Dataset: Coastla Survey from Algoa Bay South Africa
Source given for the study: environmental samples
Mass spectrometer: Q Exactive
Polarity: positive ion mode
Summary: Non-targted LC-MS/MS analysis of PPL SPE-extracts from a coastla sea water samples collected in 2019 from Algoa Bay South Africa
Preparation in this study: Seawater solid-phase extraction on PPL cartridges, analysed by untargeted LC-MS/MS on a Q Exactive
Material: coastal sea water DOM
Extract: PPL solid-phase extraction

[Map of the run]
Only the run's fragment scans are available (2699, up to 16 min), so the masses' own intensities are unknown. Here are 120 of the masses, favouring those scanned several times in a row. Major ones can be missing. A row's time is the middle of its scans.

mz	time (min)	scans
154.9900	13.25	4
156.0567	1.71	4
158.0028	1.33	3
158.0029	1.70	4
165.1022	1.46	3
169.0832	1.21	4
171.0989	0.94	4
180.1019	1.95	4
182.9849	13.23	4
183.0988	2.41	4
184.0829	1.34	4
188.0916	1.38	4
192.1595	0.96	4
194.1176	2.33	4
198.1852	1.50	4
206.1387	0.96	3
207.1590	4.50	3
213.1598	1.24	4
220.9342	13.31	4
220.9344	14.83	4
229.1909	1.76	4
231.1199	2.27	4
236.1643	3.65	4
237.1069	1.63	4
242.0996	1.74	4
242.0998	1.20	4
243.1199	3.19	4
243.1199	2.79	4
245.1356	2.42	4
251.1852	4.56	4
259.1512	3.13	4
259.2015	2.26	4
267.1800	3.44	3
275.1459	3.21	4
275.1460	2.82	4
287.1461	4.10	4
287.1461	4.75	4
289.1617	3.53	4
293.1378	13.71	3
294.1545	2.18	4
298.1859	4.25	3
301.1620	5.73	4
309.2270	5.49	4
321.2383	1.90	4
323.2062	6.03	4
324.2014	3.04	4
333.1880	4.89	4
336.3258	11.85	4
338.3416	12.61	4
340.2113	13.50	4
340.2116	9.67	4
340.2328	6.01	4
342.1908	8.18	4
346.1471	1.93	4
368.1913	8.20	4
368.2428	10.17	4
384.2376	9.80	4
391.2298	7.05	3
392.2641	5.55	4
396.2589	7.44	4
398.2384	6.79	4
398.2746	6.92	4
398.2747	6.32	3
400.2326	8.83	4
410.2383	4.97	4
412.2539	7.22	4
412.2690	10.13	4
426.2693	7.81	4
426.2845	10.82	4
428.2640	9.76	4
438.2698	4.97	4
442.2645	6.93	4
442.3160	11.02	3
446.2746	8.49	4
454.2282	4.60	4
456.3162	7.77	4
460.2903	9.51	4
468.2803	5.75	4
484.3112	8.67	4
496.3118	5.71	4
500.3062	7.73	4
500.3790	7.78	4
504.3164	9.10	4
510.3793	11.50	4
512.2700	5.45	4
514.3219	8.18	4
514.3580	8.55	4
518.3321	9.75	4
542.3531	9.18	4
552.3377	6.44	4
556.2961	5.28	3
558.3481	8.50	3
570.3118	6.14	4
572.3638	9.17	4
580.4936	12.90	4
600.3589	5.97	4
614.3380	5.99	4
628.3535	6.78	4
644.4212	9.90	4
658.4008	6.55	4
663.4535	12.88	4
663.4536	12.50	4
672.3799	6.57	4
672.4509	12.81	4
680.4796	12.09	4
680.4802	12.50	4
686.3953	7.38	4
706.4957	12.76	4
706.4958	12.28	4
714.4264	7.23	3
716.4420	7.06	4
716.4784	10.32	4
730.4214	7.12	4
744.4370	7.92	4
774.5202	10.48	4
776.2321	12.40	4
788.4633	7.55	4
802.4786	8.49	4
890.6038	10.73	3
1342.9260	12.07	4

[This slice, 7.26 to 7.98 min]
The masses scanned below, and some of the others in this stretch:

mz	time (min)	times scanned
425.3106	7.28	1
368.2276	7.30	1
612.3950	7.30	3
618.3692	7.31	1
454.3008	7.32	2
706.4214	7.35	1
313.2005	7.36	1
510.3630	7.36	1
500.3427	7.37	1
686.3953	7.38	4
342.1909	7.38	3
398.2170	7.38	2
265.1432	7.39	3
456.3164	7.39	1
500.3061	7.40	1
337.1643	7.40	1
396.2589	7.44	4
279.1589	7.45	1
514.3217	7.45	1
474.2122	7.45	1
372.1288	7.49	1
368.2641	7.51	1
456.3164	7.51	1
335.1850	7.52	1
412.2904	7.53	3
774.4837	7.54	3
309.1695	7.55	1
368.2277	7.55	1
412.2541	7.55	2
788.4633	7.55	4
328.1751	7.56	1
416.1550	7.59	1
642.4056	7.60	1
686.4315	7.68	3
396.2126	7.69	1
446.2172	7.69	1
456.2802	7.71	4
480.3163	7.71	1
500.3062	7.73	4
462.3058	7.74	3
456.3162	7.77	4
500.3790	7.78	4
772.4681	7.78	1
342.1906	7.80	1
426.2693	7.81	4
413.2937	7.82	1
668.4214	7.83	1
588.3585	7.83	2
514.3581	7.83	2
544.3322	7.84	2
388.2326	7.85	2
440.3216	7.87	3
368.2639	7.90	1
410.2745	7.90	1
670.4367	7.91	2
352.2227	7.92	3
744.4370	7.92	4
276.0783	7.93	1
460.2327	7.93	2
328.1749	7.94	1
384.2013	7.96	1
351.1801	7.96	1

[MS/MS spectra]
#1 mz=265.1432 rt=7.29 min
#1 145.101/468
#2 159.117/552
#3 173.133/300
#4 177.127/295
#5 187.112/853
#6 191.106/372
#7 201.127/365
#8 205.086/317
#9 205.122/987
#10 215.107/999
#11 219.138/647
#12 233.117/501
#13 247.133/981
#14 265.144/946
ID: Composition C15H21O4+; not identified further.
Peak assignments:
  145.101 C11H13+ (C4H8O4 lost)
  159.117 C12H15+ (C3H6O4 lost)
  173.133 C13H17+ (C2H4O4 lost)
  177.127 C12H17O+ (C3H4O3 lost)
  187.112 C13H15O+ (C2H6O3 lost)
  191.106 C12H15O2+ (C3H6O2 lost)
  201.127 C14H17O+ (CH2O2 + H2O lost)
  205.086 C12H13O3+ (C3H8O lost)
  205.122 C13H17O2+ (C2H4O2 lost)
  215.107 C14H15O2+
  219.138 C14H19O2+ (CH2O2 lost)
  233.117 C14H17O3+ (CH4O lost)
  247.133 C15H19O3+ (H2O lost)
  265.144 C15H21O4+ precursor

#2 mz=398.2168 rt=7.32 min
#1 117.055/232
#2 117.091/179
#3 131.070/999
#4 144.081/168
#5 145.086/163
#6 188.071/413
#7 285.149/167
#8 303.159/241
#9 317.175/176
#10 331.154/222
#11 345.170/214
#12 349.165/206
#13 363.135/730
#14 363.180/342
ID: Composition C20H32NO7+; not identified further.
Peak assignments:
  117.055 C5H9O3+
  117.091 C6H13O2+
  131.070 C6H11O3+
  145.086 C7H13O3+
  188.071 C11H10NO2+
  285.149 C18H21O3+
  303.159 C18H23O4+
  317.175 C19H25O4+
  331.154 C19H23O5+
  345.170 C20H25O5+ (2 H2O + NH3 lost)
  349.165 C19H25O6+
  363.180 C20H27O6+ (H2O + NH3 lost)

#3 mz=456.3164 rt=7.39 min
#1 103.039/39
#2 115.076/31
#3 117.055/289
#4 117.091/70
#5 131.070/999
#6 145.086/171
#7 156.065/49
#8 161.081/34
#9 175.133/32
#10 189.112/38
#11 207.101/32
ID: Likely formula C21H42O9 ([M+NH4]+, ion C21H46NO9+).
Peak assignments:
  117.055 C5H9O3+
  117.091 C6H13O2+
  131.070 C6H11O3+
  145.086 C7H13O3+
  156.065 C7H10NO3+

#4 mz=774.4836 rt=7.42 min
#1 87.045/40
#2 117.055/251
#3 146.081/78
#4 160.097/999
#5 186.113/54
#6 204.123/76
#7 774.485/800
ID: Low-mass fragments fit 160.097 C7H14NO3+, 146.081 C6H12NO3+, 117.055 C5H9O3+. Formula: undetermined. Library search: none.

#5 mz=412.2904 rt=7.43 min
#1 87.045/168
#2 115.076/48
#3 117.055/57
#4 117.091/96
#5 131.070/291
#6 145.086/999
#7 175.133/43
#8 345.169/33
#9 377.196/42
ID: Likely formula C19H38O8 ([M+NH4]+, ion C19H42NO8+).
Peak assignments:
  87.045 C4H7O2+
  115.076 C6H11O2+
  117.055 C5H9O3+
  117.091 C6H13O2+
  131.070 C6H11O3+
  145.086 C7H13O3+
  175.133 C9H19O3+

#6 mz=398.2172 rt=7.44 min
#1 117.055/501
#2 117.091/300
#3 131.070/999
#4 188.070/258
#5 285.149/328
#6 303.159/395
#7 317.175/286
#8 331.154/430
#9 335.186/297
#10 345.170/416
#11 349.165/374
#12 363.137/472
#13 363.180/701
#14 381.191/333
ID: Composition C20H32NO7+; not identified further.
Peak assignments:
  117.055 C5H9O3+
  117.091 C6H13O2+
  131.070 C6H11O3+
  188.070 C11H10NO2+
  285.149 C18H21O3+
  303.159 C18H23O4+
  317.175 C19H25O4+
  331.154 C19H23O5+
  335.186 C19H27O5+ (CH5NO2 lost)
  345.170 C20H25O5+ (2 H2O + NH3 lost)
  349.165 C19H25O6+
  363.180 C20H27O6+ (H2O + NH3 lost)
  381.191 C20H29O7+ (NH3 lost)

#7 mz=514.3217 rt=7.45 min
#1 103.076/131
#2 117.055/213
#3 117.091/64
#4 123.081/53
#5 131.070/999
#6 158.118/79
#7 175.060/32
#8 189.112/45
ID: Likely formula C23H44O11 ([M+NH4]+, ion C23H48NO11+).
Peak assignments:
  103.076 C5H11O2+
  117.055 C5H9O3+
  117.091 C6H13O2+
  123.081 C8H11O+
  131.070 C6H11O3+
  158.118 C8H16NO2+
  189.112 C9H17O4+

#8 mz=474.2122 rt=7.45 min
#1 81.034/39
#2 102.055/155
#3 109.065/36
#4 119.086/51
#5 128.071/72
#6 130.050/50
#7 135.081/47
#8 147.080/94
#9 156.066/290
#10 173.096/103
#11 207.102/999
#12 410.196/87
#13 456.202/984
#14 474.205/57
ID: Likely formula C25H31NO8 ([M+H]+, ion C25H32NO8+).
Peak assignments:
  102.055 C4H8NO2+
  119.086 C9H11+
  128.071 C6H10NO2+
  130.050 C5H8NO3+
  135.081 C9H11O+
  147.080 C10H11O+
  156.066 C7H10NO3+
  173.096 C12H13O+
  207.102 C12H15O3+
  410.196 C24H28NO5+ (CH2O2 + H2O lost)
  456.202 C25H30NO7+ (H2O lost)

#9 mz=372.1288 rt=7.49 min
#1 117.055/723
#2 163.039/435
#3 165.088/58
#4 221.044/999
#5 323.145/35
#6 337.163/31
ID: Likely formula C16H18O9 ([M+NH4]+, ion C16H22NO9+).
Peak assignments:
  117.055 C5H9O3+
  163.039 C9H7O3+
  221.044 C11H9O5+ (C5H13NO4 lost)

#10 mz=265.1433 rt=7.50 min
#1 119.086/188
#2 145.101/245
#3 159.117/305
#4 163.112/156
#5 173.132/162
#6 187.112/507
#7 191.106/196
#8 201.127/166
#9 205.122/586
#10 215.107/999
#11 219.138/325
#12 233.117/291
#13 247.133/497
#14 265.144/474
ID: Composition C15H21O4+; not identified further.
Peak assignments:
  119.086 C9H11+ (C6H10O4 lost)
  145.101 C11H13+ (C4H8O4 lost)
  159.117 C12H15+ (C3H6O4 lost)
  163.112 C11H15O+ (C4H6O3 lost)
  173.132 C13H17+ (C2H4O4 lost)
  187.112 C13H15O+ (C2H6O3 lost)
  191.106 C12H15O2+ (C3H6O2 lost)
  201.127 C14H17O+ (CH2O2 + H2O lost)
  205.122 C13H17O2+ (C2H4O2 lost)
  215.107 C14H15O2+
  219.138 C14H19O2+ (CH2O2 lost)
  233.117 C14H17O3+ (CH4O lost)
  247.133 C15H19O3+ (H2O lost)
  265.144 C15H21O4+ precursor

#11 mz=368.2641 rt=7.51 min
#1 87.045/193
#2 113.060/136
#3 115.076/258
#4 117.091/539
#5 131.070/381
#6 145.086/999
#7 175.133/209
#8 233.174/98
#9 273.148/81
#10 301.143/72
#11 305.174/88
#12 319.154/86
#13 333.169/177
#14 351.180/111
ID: Ion formula probably C17H38NO7+.
Peak assignments:
  87.045 C4H7O2+
  113.060 C6H9O2+
  115.076 C6H11O2+
  117.091 C6H13O2+
  131.070 C6H11O3+
  145.086 C7H13O3+
  175.133 C9H19O3+ (C8H19NO4 lost)
  233.174 C12H25O4+ (C5H13NO3 lost)

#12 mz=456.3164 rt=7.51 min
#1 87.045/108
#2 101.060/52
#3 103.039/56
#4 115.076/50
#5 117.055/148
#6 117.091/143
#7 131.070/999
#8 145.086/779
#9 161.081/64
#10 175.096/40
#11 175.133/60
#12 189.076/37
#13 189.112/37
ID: Likely formula C21H42O9 ([M+NH4]+, ion C21H46NO9+).
Peak assignments:
  87.045 C4H7O2+
  101.060 C5H9O2+
  103.039 C4H7O3+
  115.076 C6H11O2+
  117.055 C5H9O3+
  117.091 C6H13O2+
  131.070 C6H11O3+
  145.086 C7H13O3+
  161.081 C7H13O4+
  175.096 C8H15O4+
  175.133 C9H19O3+

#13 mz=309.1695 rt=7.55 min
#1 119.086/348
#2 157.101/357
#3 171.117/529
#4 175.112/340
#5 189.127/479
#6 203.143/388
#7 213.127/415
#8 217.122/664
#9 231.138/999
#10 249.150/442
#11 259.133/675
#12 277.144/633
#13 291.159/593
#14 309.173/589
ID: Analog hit: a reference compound | COC(=O)C1=CC(O)C23OOC1CC2(C)CCC3C(C)C | [M+H]+ | delta +12.0000 | +C. Likely C17H24O5, observed as [M+H]+. The link is tentative.
Peak assignments:
  119.086 C9H11+ (C8H14O5 lost)
  157.101 C12H13+ (C5H12O5 lost)
  171.117 C13H15+ (C4H10O5 lost)
  175.112 C12H15O+ (C5H10O4 lost)
  189.127 C13H17O+ (C4H8O4 lost)
  203.143 C14H19O+ (C3H6O4 lost)
  213.127 C15H17O+
  217.122 C14H17O2+ (C3H8O3 lost)
  231.138 C15H19O2+ (C2H6O3 lost)
  259.133 C16H19O3+
  277.144 C16H21O4+ (CH4O lost)
  291.159 C17H23O4+ (H2O lost)
  309.173 C17H25O5+ precursor

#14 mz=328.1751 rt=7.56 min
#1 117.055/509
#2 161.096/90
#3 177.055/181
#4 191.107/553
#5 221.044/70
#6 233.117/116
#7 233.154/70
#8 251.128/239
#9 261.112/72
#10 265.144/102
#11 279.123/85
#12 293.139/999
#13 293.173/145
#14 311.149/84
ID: Likely formula C16H22O6 ([M+NH4]+, ion C16H26NO6+).
Peak assignments:
  117.055 C5H9O3+
  161.096 C11H13O+ (C5H13NO5 lost)
  177.055 C10H9O3+
  191.107 C12H15O2+ (C4H11NO4 lost)
  233.117 C14H17O3+
  233.154 C15H21O2+ (CH5NO4 lost)
  251.128 C14H19O4+ (C2H7NO2 lost)
  261.112 C15H17O4+
  265.144 C15H21O4+ (CH5NO2 lost)
  279.123 C15H19O5+
  293.139 C16H21O5+ (H2O + NH3 lost)
  311.149 C16H23O6+ (NH3 lost)

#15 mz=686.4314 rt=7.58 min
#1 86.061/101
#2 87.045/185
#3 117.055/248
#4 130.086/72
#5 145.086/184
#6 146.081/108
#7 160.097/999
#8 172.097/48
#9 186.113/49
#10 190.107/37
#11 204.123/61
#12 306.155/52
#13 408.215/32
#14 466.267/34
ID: Tentative formulas, best first: C32H64NO14+ 0.87. Assuming C32H64NO14+: assigned ions: 306.155 C13H24NO7+, 204.123 C9H18NO4+, 186.113 C9H16NO3+, 172.097 C8H14NO3+, 160.097 C7H14NO3+, 145.086 C7H13O3+, 117.055 C5H9O3+, 87.045 C4H7O2+. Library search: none.

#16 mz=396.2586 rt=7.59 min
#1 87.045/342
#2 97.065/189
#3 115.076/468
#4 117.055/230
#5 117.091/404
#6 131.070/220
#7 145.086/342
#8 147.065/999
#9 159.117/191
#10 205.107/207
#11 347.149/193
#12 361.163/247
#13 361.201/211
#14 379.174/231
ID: Tentative formulas, best first: C18H38NO8+ 0.66. Top candidate: [M+NH4]+ of C18H34O8. Assuming C18H38NO8+: fragment formulas: 205.107 C9H17O5+, 159.117 C12H15+, 147.065 C6H11O4+, 145.086 C7H13O3+, 131.070 C6H11O3+, 117.091 C6H13O2+, 117.055 C5H9O3+, 115.076 C6H11O2+, 97.065 C6H9O+, 87.045 C4H7O2+. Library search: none.

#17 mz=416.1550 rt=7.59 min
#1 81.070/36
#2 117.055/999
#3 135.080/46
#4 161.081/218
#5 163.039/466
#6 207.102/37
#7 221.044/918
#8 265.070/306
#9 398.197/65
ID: Likely formula C18H22O10 ([M+NH4]+, ion C18H26NO10+).
Peak assignments:
  117.055 C5H9O3+
  135.080 C9H11O+
  161.081 C7H13O4+
  163.039 C9H7O3+
  221.044 C11H9O5+ (C7H17NO5 lost)
  265.070 C13H13O6+ (C5H13NO4 lost)

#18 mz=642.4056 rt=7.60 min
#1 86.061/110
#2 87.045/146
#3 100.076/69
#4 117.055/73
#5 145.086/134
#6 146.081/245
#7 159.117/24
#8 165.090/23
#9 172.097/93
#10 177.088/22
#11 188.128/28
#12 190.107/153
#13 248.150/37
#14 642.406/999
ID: Tentative formulas, best first: C30H60NO13+ 0.78. Assuming C30H60NO13+: fragment formulas: 248.150 C11H22NO5+, 190.107 C8H16NO4+, 188.128 C9H18NO3+, 172.097 C8H14NO3+, 159.117 C12H15+, 145.086 C7H13O3+, 117.055 C5H9O3+, 87.045 C4H7O2+. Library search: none.

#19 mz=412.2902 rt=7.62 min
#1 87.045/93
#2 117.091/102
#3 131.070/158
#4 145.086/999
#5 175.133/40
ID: Likely formula C19H38O8 ([M+NH4]+, ion C19H42NO8+).
Peak assignments:
  87.045 C4H7O2+
  117.091 C6H13O2+
  131.070 C6H11O3+
  145.086 C7H13O3+

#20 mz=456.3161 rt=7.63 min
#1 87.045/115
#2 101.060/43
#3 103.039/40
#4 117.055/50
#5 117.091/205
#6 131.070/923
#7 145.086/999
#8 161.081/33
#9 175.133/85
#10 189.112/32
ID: Likely formula C21H42O9 ([M+NH4]+, ion C21H46NO9+).
Peak assignments:
  87.045 C4H7O2+
  101.060 C5H9O2+
  117.055 C5H9O3+
  117.091 C6H13O2+
  131.070 C6H11O3+
  145.086 C7H13O3+
  175.133 C9H19O3+

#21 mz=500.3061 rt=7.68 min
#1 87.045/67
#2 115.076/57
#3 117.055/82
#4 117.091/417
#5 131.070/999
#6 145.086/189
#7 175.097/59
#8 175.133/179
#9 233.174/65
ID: Ion formula probably C22H46NO11+.
Peak assignments:
  87.045 C4H7O2+
  115.076 C6H11O2+
  117.055 C5H9O3+
  117.091 C6H13O2+
  131.070 C6H11O3+
  145.086 C7H13O3+
  175.097 C8H15O4+
  175.133 C9H19O3+
  233.174 C12H25O4+

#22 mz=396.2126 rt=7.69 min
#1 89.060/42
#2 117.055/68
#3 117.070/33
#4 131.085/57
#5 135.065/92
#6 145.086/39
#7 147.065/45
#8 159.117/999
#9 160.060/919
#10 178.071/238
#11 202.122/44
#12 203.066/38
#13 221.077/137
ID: Ion formula probably C19H30N3O6+.
Peak assignments:
  89.060 C4H9O2+
  117.055 C5H9O3+
  131.085 C10H11+
  135.065 C5H11O4+
  147.065 C6H11O4+
  159.117 C12H15+
  160.060 C6H10NO4+
  178.071 C6H12NO5+
  202.122 C13H16NO+ (C6H14N2O5 lost)
  221.077 C7H13N2O6+ (C12H17N lost)

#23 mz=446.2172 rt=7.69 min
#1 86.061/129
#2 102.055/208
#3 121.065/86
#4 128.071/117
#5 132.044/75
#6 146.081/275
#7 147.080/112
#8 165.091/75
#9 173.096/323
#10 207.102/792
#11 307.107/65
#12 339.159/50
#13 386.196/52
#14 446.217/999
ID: Likely formula C24H31NO7 ([M+H]+, ion C24H32NO7+). Class: Benzene and substituted derivatives.
Peak assignments:
  86.061 C4H8NO+
  102.055 C4H8NO2+
  121.065 C8H9O+
  128.071 C6H10NO2+
  132.044 C8H6NO+
  146.081 C6H12NO3+
  147.080 C10H11O+
  165.091 C10H13O2+
  173.096 C12H13O+
  207.102 C12H15O3+
  386.196 C22H28NO5+ (C2H4O2 lost)
  446.217 C24H32NO7+ precursor

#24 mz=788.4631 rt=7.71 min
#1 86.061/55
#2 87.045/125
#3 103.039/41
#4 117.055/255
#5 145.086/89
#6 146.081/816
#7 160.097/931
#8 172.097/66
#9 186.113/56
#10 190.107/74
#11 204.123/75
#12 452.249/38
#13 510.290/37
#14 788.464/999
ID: Low-mass fragments fit 172.097 C8H14NO3+, 160.097 C7H14NO3+, 146.081 C6H12NO3+, 145.086 C7H13O3+, 117.055 C5H9O3+, 87.045 C4H7O2+, 86.061 C4H8NO+. Formula: undetermined. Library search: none.

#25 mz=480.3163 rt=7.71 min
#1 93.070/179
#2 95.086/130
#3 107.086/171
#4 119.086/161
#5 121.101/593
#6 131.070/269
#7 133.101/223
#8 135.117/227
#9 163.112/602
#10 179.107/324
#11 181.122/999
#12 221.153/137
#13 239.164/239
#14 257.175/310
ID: Likely formula C23H42O9 ([M+NH4]+, ion C23H46NO9+).
Peak assignments:
  93.070 C7H9+
  95.086 C7H11+
  107.086 C8H11+
  119.086 C9H11+
  121.101 C9H13+
  131.070 C6H11O3+
  133.101 C10H13+
  135.117 C10H15+
  163.112 C11H15O+
  179.107 C11H15O2+
  181.122 C11H17O2+
  221.153 C14H21O2+
  239.164 C14H23O3+
  257.175 C14H25O4+

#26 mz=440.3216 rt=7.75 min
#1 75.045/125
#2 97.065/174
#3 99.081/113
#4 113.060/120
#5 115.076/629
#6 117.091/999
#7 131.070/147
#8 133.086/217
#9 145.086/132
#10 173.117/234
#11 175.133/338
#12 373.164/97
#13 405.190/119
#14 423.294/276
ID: Likely formula C21H42O8 ([M+NH4]+, ion C21H46NO8+).
Peak assignments:
  75.045 C3H7O2+
  97.065 C6H9O+
  99.081 C6H11O+
  113.060 C6H9O2+
  115.076 C6H11O2+
  117.091 C6H13O2+
  131.070 C6H11O3+
  133.086 C6H13O3+
  145.086 C7H13O3+
  173.117 C9H17O3+
  175.133 C9H19O3+

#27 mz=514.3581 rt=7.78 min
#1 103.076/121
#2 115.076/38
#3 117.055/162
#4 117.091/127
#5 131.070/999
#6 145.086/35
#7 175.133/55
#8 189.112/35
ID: Likely formula C24H48O10 ([M+NH4]+, ion C24H52NO10+). Class: Organooxygen compounds.
Peak assignments:
  103.076 C5H11O2+
  117.055 C5H9O3+
  117.091 C6H13O2+
  131.070 C6H11O3+
  175.133 C9H19O3+
Possible structures for C24H48O10 [M+NH4]+ (probability):
  CC(O)COC(C)COC(C)COC(C)COC(C)COC(C)COC(C)COC(C)C(=O)O (in silico): 0.13
  CC(O)COC(C)COC(C)COC(C)COC(C)COC(C)COC(C)COCCC(=O)O: 0.10
  CC(O)COC(C)COC(C)COC(C)C(=O)OC(C)COC(C)COC(C)COC(C)CO: 0.04
  something else: 0.73

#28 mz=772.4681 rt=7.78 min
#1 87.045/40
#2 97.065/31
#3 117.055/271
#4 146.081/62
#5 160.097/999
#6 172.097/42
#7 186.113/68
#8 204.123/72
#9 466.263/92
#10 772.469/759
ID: Low-mass fragments fit 160.097 C7H14NO3+, 146.081 C6H12NO3+, 117.055 C5H9O3+. Formula: undetermined. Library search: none.

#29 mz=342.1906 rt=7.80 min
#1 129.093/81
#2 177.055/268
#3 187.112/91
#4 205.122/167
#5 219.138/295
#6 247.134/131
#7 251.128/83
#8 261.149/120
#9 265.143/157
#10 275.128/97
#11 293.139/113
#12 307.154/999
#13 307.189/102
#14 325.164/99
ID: Likely formula C17H24O6 ([M+NH4]+, ion C17H28NO6+).
Peak assignments:
  177.055 C10H9O3+
  187.112 C13H15O+
  205.122 C13H17O2+ (C4H11NO4 lost)
  219.138 C14H19O2+ (C3H9NO4 lost)
  247.134 C15H19O3+
  251.128 C14H19O4+ (C3H9NO2 lost)
  261.149 C16H21O3+
  265.143 C15H21O4+ (C2H7NO2 lost)
  275.128 C16H19O4+
  293.139 C16H21O5+
  307.154 C17H23O5+ (H2O + NH3 lost)

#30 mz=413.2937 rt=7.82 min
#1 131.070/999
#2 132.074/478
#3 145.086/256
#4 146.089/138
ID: Ion formula probably C19H42NO8+. What was isolated is the M+1 isotope of that ion.

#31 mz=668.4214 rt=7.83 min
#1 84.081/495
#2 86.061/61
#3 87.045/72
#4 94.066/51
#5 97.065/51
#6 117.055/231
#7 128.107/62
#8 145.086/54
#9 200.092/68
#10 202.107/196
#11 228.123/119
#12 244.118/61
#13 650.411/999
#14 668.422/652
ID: Ion formula probably C32H62NO13+.
Peak assignments:
  84.081 C5H10N+
  86.061 C4H8NO+
  87.045 C4H7O2+
  94.066 C6H8N+
  97.065 C6H9O+
  117.055 C5H9O3+
  128.107 C7H14NO+
  145.086 C7H13O3+
  200.092 C9H14NO4+
  202.107 C9H16NO4+
  228.123 C11H18NO4+
  244.118 C11H18NO5+
  650.411 C32H60NO12+ (H2O lost)
  668.422 C32H62NO13+ precursor

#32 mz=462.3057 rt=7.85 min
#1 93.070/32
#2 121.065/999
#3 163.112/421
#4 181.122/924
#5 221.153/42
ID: Ion formula probably C23H44NO8+. Another ion of the same compound would help confirm this.
Peak assignments:
  121.065 C8H9O+
  163.112 C11H15O+
  181.122 C11H17O2+
  221.153 C14H21O2+

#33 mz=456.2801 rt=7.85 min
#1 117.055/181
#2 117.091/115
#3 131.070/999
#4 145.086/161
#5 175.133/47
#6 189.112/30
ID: Likely formula C20H38O10 ([M+NH4]+, ion C20H42NO10+).
Peak assignments:
  117.055 C5H9O3+
  117.091 C6H13O2+
  131.070 C6H11O3+
  145.086 C7H13O3+
  175.133 C9H19O3+

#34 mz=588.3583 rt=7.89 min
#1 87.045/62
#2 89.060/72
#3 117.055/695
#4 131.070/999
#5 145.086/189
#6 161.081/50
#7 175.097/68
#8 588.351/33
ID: Likely formula C26H50O13 ([M+NH4]+, ion C26H54NO13+).
Peak assignments:
  87.045 C4H7O2+
  89.060 C4H9O2+
  117.055 C5H9O3+
  131.070 C6H11O3+
  145.086 C7H13O3+
  161.081 C7H13O4+
  175.097 C8H15O4+
Possible structures for C26H50O13 [M+NH4]+ (probability):
  CCOC(=O)CCOCCOCCOCCOCCOCCOCCOCCOCCOCCC(=O)OCC: 0.13
  COC(=O)CCOCCOCCOCCOCCOCCOCCOCCOCCOCC(=O)OC(C)(C)C: 0.09
  something else: 0.78

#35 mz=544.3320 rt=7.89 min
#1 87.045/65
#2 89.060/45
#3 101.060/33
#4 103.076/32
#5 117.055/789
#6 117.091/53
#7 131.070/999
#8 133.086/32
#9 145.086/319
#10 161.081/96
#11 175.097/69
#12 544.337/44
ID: Likely formula C24H46O12 ([M+NH4]+, ion C24H50NO12+).
Peak assignments:
  87.045 C4H7O2+
  89.060 C4H9O2+
  117.055 C5H9O3+
  117.091 C6H13O2+
  131.070 C6H11O3+
  145.086 C7H13O3+
  161.081 C7H13O4+
  175.097 C8H15O4+
  544.337 C24H50NO12+ precursor

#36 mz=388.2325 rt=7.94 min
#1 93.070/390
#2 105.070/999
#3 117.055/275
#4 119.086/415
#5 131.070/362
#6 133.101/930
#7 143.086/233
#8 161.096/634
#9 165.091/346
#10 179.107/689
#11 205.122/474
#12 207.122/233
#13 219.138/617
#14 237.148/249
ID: Likely formula C19H30O7 ([M+NH4]+, ion C19H34NO7+).
Peak assignments:
  93.070 C7H9+
  105.070 C8H9+
  117.055 C5H9O3+
  119.086 C9H11+
  131.070 C6H11O3+
  133.101 C10H13+
  143.086 C11H11+
  161.096 C11H13O+
  165.091 C10H13O2+
  179.107 C11H15O2+
  205.122 C13H17O2+
  207.122 C9H19O5+ (C10H15NO2 lost)
  237.148 C14H21O3+ (C5H13NO4 lost)

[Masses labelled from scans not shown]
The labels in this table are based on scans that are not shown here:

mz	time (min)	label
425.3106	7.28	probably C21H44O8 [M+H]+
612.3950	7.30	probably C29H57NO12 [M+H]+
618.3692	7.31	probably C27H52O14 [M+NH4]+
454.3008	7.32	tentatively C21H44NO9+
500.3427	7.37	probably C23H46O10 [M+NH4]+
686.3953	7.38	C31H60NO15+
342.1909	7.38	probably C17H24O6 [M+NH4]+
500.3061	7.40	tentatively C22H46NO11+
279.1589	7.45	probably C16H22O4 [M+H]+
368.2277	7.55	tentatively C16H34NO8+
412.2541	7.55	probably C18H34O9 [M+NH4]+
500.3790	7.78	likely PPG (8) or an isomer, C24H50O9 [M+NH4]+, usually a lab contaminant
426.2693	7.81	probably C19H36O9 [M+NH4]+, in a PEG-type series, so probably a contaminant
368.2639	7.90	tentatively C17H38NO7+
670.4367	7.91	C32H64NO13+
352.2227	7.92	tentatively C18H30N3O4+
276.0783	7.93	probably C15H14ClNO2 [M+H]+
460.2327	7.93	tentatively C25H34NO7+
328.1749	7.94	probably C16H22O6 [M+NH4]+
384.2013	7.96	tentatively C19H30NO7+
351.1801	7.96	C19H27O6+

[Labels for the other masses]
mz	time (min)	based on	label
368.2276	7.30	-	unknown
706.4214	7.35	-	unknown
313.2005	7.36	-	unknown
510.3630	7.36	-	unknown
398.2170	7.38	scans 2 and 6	C20H32NO7+
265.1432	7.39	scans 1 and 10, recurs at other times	C15H21O4+ (perhaps background, or a peak's tail)
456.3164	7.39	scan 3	probably C21H42O9 [M+NH4]+
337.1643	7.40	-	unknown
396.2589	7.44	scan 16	unknown
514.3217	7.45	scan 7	probably C23H44O11 [M+NH4]+
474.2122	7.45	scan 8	probably C25H31NO8 [M+H]+
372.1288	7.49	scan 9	probably C16H18O9 [M+NH4]+
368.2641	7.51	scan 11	tentatively C17H38NO7+
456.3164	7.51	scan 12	probably C21H42O9 [M+NH4]+
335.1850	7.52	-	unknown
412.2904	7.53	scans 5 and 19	probably C19H38O8 [M+NH4]+
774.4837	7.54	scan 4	unknown
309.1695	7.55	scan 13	probably C17H24O5 [M+H]+
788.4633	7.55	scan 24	unknown
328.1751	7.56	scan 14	probably C16H22O6 [M+NH4]+
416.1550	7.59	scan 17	probably C18H22O10 [M+NH4]+
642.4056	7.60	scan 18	unknown
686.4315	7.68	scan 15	unknown
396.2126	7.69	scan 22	tentatively C19H30N3O6+
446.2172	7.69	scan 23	probably C24H31NO7 [M+H]+
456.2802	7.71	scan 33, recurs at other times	probably C20H38O10 [M+NH4]+ (perhaps background, or a peak's tail)
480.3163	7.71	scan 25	probably C23H42O9 [M+NH4]+
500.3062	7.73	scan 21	tentatively C22H46NO11+
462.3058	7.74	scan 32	tentatively C23H44NO8+
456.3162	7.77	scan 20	probably C21H42O9 [M+NH4]+
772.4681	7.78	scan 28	unknown
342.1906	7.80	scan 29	probably C17H24O6 [M+NH4]+
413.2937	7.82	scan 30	perhaps an isotope peak of C19H42NO8+
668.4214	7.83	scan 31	tentatively C32H62NO13+
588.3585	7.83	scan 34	probably C26H50O13 [M+NH4]+
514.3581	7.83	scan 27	probably C24H48O10 [M+NH4]+
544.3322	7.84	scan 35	probably C24H46O12 [M+NH4]+
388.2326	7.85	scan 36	probably C19H30O7 [M+NH4]+
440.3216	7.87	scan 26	probably C21H42O8 [M+NH4]+
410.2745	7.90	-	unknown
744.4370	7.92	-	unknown